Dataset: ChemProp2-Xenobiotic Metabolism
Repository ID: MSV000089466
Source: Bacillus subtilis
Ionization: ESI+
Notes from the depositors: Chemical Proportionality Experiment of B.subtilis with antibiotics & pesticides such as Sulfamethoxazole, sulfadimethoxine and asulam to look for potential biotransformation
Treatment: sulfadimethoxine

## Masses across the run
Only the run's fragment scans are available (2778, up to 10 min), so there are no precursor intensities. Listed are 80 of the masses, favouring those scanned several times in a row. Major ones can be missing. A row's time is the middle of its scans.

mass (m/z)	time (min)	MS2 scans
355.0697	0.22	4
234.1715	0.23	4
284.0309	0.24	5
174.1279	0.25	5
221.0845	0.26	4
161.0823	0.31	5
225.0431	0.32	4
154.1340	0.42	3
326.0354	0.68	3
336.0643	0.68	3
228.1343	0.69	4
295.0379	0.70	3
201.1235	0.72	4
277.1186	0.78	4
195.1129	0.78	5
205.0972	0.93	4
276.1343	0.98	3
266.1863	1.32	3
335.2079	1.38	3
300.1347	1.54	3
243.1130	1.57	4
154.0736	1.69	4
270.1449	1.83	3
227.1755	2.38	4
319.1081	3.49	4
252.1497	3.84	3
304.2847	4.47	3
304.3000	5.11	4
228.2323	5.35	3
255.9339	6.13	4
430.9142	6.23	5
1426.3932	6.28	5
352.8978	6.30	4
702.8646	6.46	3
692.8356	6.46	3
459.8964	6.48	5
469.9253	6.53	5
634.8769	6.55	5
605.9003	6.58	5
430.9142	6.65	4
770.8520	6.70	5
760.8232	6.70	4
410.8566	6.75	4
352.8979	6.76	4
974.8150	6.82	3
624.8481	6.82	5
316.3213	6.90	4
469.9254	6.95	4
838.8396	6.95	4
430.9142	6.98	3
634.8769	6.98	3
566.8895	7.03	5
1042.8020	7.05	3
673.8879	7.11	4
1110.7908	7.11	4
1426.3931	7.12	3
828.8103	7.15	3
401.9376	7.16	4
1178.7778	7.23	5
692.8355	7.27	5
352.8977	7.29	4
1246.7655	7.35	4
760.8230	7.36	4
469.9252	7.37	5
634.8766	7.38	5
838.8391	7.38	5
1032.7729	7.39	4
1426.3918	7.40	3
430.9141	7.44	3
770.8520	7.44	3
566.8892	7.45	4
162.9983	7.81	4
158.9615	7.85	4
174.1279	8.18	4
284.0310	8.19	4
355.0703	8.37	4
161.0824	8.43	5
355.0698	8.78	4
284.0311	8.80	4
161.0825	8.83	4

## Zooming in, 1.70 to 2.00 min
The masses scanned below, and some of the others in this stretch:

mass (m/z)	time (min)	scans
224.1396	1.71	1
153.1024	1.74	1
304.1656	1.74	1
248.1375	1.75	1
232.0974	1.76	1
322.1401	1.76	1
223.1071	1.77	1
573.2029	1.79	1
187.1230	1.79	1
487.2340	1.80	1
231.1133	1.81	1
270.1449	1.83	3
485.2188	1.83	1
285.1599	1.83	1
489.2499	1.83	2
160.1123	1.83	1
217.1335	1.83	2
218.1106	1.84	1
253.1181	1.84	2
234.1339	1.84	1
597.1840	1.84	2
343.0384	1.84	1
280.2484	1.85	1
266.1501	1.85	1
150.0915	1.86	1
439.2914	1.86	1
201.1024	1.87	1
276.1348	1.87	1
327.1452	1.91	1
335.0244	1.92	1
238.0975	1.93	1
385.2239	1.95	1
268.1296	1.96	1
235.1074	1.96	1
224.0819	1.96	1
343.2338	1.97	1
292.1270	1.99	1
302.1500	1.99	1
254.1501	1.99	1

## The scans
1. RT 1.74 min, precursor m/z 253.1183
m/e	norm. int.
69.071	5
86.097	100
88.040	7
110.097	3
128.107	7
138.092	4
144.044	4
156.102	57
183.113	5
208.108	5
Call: Composition C12H17N2O4+; not identified further. Confidence 0.98. Likely class: Carboxylic acids and derivatives.
Assigned peaks: 69.071 = C5H9+; 86.097 = C5H12N+; 88.040 = C3H6NO2+; 128.107 = C7H14NO+; 144.044 = C9H6NO+; 156.102 = C8H14NO2+; 183.113 = C9H15N2O2+

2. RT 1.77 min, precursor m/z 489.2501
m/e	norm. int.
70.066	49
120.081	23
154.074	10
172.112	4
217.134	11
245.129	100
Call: Composition C28H33N4O4+; not identified further. Confidence 1.00. Likely class: Carboxylic acids and derivatives.
Assigned peaks: 70.066 = C4H8N+; 120.081 = C8H10N+; 217.134 = C13H17N2O+; 245.129 = C14H17N2O2+

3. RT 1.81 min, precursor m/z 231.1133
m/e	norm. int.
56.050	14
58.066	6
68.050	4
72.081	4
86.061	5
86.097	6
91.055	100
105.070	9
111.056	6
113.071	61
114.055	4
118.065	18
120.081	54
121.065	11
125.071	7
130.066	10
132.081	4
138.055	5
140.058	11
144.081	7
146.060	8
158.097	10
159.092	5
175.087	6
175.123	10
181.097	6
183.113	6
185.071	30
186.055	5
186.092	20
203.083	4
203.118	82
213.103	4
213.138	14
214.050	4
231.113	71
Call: Composition C13H15N2O2+; not identified further. Confidence 1.00.
Assigned peaks: 56.050 = C3H6N+; 58.066 = C3H8N+; 86.061 = C4H8NO+; 91.055 = C7H7+; 105.070 = C8H9+; 111.056 = C5H7N2O+; 113.071 = C5H9N2O+; 114.055 = C5H8NO2+; 118.065 = C8H8N+; 120.081 = C8H10N+; 121.065 = C8H9O+; 125.071 = C6H9N2O+; 130.066 = C9H8N+; 138.055 = C7H8NO2+; 140.058 = C6H8N2O2+•; 144.081 = C10H10N+; 146.060 = C9H8NO+; 158.097 = C11H12N+; 159.092 = C10H11N2+; 175.087 = C10H11N2O+; 175.123 = C11H15N2+; 181.097 = C9H13N2O2+; 185.071 = C11H9N2O+; 186.055 = C11H8NO2+; 186.092 = C12H12NO+; 203.118 = C12H15N2O+; 231.113 = C13H15N2O2+ precursor

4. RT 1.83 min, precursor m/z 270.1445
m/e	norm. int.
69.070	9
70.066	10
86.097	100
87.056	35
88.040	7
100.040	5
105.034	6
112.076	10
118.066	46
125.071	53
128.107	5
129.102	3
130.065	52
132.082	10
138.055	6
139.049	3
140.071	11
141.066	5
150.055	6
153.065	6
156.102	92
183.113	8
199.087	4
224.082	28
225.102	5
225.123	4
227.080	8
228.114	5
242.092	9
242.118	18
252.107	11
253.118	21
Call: Ion formula probably C12H20N3O4+. Confidence 0.59.
Assigned peaks: 69.070 = C5H9+; 70.066 = C4H8N+; 86.097 = C5H12N+; 87.056 = C3H7N2O+; 88.040 = C3H6NO2+; 100.040 = C4H6NO2+; 105.034 = C7H5O+; 112.076 = C6H10NO+; 118.066 = C8H8N+; 125.071 = C6H9N2O+; 128.107 = C7H14NO+; 130.065 = C9H8N+; 132.082 = C9H10N+; 138.055 = C7H8NO2+; 140.071 = C7H10NO2+; 141.066 = C6H9N2O2+; 150.055 = C8H8NO2+; 153.065 = C7H9N2O2+; 156.102 = C8H14NO2+; 183.113 = C9H15N2O2+; 199.087 = C12H11N2O+; 253.118 = C12H17N2O4+

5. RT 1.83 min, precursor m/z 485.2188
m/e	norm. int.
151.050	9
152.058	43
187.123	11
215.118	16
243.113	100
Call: Composition C28H29N4O4+; not identified further. Confidence 0.92.
Assigned peaks: 151.050 = C7H7N2O2+; 152.058 = C7H8N2O2+•; 187.123 = C12H15N2+; 215.118 = C13H15N2O+; 243.113 = C14H15N2O2+

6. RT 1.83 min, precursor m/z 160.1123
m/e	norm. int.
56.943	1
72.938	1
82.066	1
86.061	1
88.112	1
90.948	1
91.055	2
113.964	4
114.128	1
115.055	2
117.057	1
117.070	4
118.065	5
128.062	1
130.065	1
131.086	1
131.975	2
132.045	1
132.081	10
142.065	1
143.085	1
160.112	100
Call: Composition C11H14N+; not identified further. Confidence 0.98.
Assigned peaks: 82.066 = C5H8N+; 91.055 = C7H7+; 115.055 = C9H7+; 117.070 = C9H9+; 118.065 = C8H8N+; 130.065 = C9H8N+; 131.086 = C10H11+; 132.081 = C9H10N+; 143.085 = C11H11+; 160.112 = C11H14N+ precursor

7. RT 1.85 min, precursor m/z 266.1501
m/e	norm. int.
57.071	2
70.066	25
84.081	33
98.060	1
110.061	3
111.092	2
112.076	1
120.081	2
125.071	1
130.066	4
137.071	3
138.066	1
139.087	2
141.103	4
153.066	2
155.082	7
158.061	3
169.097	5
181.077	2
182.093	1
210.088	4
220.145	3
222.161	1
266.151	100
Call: Composition C13H20N3O3+; not identified further. Confidence 0.98.
Assigned peaks: 57.071 = C4H9+; 70.066 = C4H8N+; 84.081 = C5H10N+; 98.060 = C5H8NO+; 110.061 = C6H8NO+; 111.092 = C6H11N2+; 120.081 = C8H10N+; 130.066 = C9H8N+; 137.071 = C7H9N2O+; 139.087 = C7H11N2O+; 141.103 = C7H13N2O+; 153.066 = C7H9N2O2+; 155.082 = C7H11N2O2+; 158.061 = C10H8NO+; 169.097 = C8H13N2O2+; 181.077 = C12H9N2+; 182.093 = C8H12N3O2+; 210.088 = C9H12N3O3+; 220.145 = C12H18N3O+; 222.161 = C12H20N3O+; 266.151 = C13H20N3O3+ precursor

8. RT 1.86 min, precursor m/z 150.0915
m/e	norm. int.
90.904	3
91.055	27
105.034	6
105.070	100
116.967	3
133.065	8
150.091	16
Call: Composition C9H12NO+; not identified further. Confidence 1.00.
Assigned peaks: 91.055 = C7H7+; 105.034 = C7H5O+; 105.070 = C8H9+; 133.065 = C9H9O+; 150.091 = C9H12NO+ precursor

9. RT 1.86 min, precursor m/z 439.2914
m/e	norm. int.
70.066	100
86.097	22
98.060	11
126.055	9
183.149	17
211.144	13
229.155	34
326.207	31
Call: C22H39N4O5+; most likely C22H38N4O5 as [M+H]+. No structure assigned. Confidence 1.00.
Assigned peaks: 70.066 = C4H8N+; 86.097 = C5H12N+; 98.060 = C5H8NO+; 126.055 = C6H8NO2+; 183.149 = C10H19N2O+; 211.144 = C11H19N2O2+; 229.155 = C11H21N2O3+; 326.207 = C16H28N3O4+
Chance of each structure for C22H38N4O5 [M+H]+: CC(C)CC(N)C(=O)N1CCCC1C(=O)N1CCCC1C(=O)NC(CC(C)C)C(=O)O: 4%; CCC(C)C(NC(=O)C1CCCN1C(=O)C1CCCN1C(=O)C(N)CC(C)C)C(=O)O (in silico): 4%; CCC(C)C(N)C(=O)N1CCCC1C(=O)N1CCCC1C(=O)NC(C(=O)O)C(C)CC (in silico): 3%; CCC(C)C(N)C(=O)N1CCCC1C(=O)N1CCCC1C(=O)NC(CC(C)C)C(=O)O (in silico): 3%; none of these: 86%

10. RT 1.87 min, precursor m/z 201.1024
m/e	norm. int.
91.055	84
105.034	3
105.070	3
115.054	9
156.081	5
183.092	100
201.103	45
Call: C12H13N2O+; most likely C12H12N2O as [M+H]+. No structure assigned. Confidence 0.96.
Assigned peaks: 91.055 = C7H7+; 115.054 = C9H7+; 156.081 = C11H10N+; 183.092 = C12H11N2+; 201.103 = C12H13N2O+ precursor
Chance of each structure for C12H12N2O [M+H]+: 1-(1H-imidazol-5-yl)-3-phenylpropan-1-one, O=C(CCc1ccccc1)c1cnc[nH]1: 18%; none of these: 82%

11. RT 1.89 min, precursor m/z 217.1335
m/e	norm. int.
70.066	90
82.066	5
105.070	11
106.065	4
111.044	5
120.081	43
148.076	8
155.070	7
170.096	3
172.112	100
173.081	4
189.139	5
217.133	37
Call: Composition C13H17N2O+; not identified further. May be an in-source fragment. Confidence 1.00.
Assigned peaks: 70.066 = C4H8N+; 82.066 = C5H8N+; 105.070 = C8H9+; 120.081 = C8H10N+; 148.076 = C9H10NO+; 172.112 = C12H14N+; 189.139 = C12H17N2+; 217.133 = C13H17N2O+ precursor

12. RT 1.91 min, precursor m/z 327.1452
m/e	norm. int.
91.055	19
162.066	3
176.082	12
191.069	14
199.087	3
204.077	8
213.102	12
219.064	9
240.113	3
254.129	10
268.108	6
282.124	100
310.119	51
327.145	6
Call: C17H19N4O3+; most likely C17H18N4O3 as [M+H]+. No structure assigned. Confidence 0.98.
Assigned peaks: 91.055 = C7H7+; 176.082 = C9H10N3O+; 191.069 = C9H9N3O2+•; 204.077 = C10H10N3O2+; 213.102 = C13H13N2O+; 254.129 = C15H16N3O+; 268.108 = C15H14N3O2+; 282.124 = C16H16N3O2+; 310.119 = C17H16N3O3+; 327.145 = C17H19N4O3+ precursor

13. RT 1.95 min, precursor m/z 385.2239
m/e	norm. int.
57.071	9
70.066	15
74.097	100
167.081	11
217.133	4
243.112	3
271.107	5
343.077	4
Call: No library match. Formula candidates: C21H29N4O3+, score 0.26. Small ions: 167.081 C8H11N2O2+, 74.097 C4H12N+.

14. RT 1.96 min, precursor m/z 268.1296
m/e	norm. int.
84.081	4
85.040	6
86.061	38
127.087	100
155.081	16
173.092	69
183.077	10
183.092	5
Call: Ion formula probably C12H18N3O4+. Confidence 0.58.
Assigned peaks: 84.081 = C5H10N+; 85.040 = C3H5N2O+; 86.061 = C4H8NO+; 127.087 = C6H11N2O+; 155.081 = C7H11N2O2+; 173.092 = C7H13N2O3+; 183.077 = C8H11N2O3+
Chance of each structure for C12H17N3O4 [M+H]+: CCCC1NC(=O)N(CC(=O)N2CCCC2=O)C1=O (in silico): 16%; none of these: 84%

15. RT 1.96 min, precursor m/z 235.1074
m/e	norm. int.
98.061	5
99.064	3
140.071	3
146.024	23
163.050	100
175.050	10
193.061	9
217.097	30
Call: C12H15N2O3+; most likely C12H14N2O3 as [M+H]+. No structure assigned. Confidence 0.98. Likely class: Diazanaphthalenes.
Assigned peaks: 98.061 = C5H8NO+; 163.050 = C8H7N2O2+; 175.050 = C9H7N2O2+; 193.061 = C9H9N2O3+; 217.097 = C12H13N2O2+
Chance of each structure for C12H14N2O3 [M+H]+: 3-(3-hydroxy-2-methylpropyl)-1H-quinazoline-2,4-dione, CC(CO)Cn1c(=O)[nH]c2ccccc2c1=O: 13%; none of these: 87%

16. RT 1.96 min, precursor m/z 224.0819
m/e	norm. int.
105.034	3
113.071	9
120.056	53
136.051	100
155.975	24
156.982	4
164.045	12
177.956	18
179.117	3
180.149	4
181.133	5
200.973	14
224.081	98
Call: Ion formula probably C13H10N3O+. Confidence 0.51.
Assigned peaks: 120.056 = C6H6N3+; 136.051 = C6H6N3O+; 224.081 = C13H10N3O+ precursor

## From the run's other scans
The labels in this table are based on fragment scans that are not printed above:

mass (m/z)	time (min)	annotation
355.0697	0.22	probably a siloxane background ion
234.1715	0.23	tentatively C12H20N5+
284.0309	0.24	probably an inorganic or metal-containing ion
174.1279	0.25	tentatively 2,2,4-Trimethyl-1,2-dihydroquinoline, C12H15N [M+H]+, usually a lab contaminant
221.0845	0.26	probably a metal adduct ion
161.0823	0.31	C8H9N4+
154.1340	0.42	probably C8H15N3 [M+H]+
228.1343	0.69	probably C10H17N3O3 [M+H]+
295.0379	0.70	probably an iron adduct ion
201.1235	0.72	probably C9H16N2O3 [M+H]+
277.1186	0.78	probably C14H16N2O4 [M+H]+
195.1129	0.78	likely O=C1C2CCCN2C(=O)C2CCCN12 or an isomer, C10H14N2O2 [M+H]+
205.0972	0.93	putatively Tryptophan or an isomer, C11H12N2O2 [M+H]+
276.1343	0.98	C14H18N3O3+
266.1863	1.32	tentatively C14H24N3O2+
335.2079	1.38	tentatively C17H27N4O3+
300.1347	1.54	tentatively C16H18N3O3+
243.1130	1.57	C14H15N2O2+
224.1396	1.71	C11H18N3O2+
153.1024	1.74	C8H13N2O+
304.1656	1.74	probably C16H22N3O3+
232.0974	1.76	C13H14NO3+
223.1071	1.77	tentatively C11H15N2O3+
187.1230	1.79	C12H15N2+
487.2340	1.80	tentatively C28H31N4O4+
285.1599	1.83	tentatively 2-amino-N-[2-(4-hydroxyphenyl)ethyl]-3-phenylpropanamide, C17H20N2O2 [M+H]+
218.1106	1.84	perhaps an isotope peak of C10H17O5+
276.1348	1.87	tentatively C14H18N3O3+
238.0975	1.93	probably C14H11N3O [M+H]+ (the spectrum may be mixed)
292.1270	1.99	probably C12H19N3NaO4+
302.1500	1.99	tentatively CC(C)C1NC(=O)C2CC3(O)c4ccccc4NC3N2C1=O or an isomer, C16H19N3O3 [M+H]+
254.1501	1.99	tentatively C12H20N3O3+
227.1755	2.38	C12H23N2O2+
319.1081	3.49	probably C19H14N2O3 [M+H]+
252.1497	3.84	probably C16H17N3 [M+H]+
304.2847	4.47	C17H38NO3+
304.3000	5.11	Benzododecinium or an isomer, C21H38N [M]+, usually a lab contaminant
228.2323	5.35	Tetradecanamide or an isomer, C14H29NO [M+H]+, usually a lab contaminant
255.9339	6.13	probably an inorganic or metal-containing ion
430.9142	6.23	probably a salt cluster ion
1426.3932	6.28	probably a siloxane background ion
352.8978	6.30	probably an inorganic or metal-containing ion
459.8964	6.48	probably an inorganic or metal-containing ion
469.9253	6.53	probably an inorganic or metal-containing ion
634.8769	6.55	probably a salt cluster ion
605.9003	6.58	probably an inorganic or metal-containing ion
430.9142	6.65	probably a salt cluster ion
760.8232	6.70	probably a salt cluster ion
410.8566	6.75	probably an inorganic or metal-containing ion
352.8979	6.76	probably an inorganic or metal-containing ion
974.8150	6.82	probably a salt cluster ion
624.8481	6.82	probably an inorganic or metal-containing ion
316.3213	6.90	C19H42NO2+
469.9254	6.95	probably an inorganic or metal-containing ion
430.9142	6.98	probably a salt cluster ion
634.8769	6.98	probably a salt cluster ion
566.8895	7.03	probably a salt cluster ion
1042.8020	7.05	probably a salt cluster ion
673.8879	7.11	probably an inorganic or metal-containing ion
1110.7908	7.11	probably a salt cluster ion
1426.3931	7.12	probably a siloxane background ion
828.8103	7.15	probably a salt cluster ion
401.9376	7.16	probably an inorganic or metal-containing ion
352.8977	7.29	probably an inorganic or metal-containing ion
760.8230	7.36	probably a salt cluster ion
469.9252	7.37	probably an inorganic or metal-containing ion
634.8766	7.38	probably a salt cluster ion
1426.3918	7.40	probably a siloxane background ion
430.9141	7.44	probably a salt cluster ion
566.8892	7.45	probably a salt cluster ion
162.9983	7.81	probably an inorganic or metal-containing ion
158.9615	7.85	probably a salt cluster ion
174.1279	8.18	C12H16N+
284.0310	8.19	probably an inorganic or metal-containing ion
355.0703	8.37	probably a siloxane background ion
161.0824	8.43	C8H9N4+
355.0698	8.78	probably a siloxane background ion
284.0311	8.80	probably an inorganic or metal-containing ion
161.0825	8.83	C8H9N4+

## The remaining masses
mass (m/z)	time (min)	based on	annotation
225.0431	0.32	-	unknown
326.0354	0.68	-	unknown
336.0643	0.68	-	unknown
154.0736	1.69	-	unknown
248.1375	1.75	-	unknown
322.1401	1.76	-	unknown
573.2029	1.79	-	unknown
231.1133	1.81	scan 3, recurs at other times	C13H15N2O2+ (perhaps background, or a peak's tail)
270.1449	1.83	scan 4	tentatively C12H20N3O4+
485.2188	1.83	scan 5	C28H29N4O4+
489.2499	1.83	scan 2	C28H33N4O4+
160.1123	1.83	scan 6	C11H14N+
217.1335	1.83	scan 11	C13H17N2O+
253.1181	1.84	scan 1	C12H17N2O4+
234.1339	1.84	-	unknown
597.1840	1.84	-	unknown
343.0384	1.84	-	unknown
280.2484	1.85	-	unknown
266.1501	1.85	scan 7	C13H20N3O3+
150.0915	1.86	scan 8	C9H12NO+
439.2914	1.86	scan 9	probably C22H38N4O5 [M+H]+
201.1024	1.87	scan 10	probably C12H12N2O [M+H]+
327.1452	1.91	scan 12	probably C17H18N4O3 [M+H]+
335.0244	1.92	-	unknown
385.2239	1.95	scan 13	unknown
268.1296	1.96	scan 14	tentatively C12H18N3O4+
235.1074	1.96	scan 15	probably C12H14N2O3 [M+H]+
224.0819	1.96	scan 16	tentatively C13H10N3O+
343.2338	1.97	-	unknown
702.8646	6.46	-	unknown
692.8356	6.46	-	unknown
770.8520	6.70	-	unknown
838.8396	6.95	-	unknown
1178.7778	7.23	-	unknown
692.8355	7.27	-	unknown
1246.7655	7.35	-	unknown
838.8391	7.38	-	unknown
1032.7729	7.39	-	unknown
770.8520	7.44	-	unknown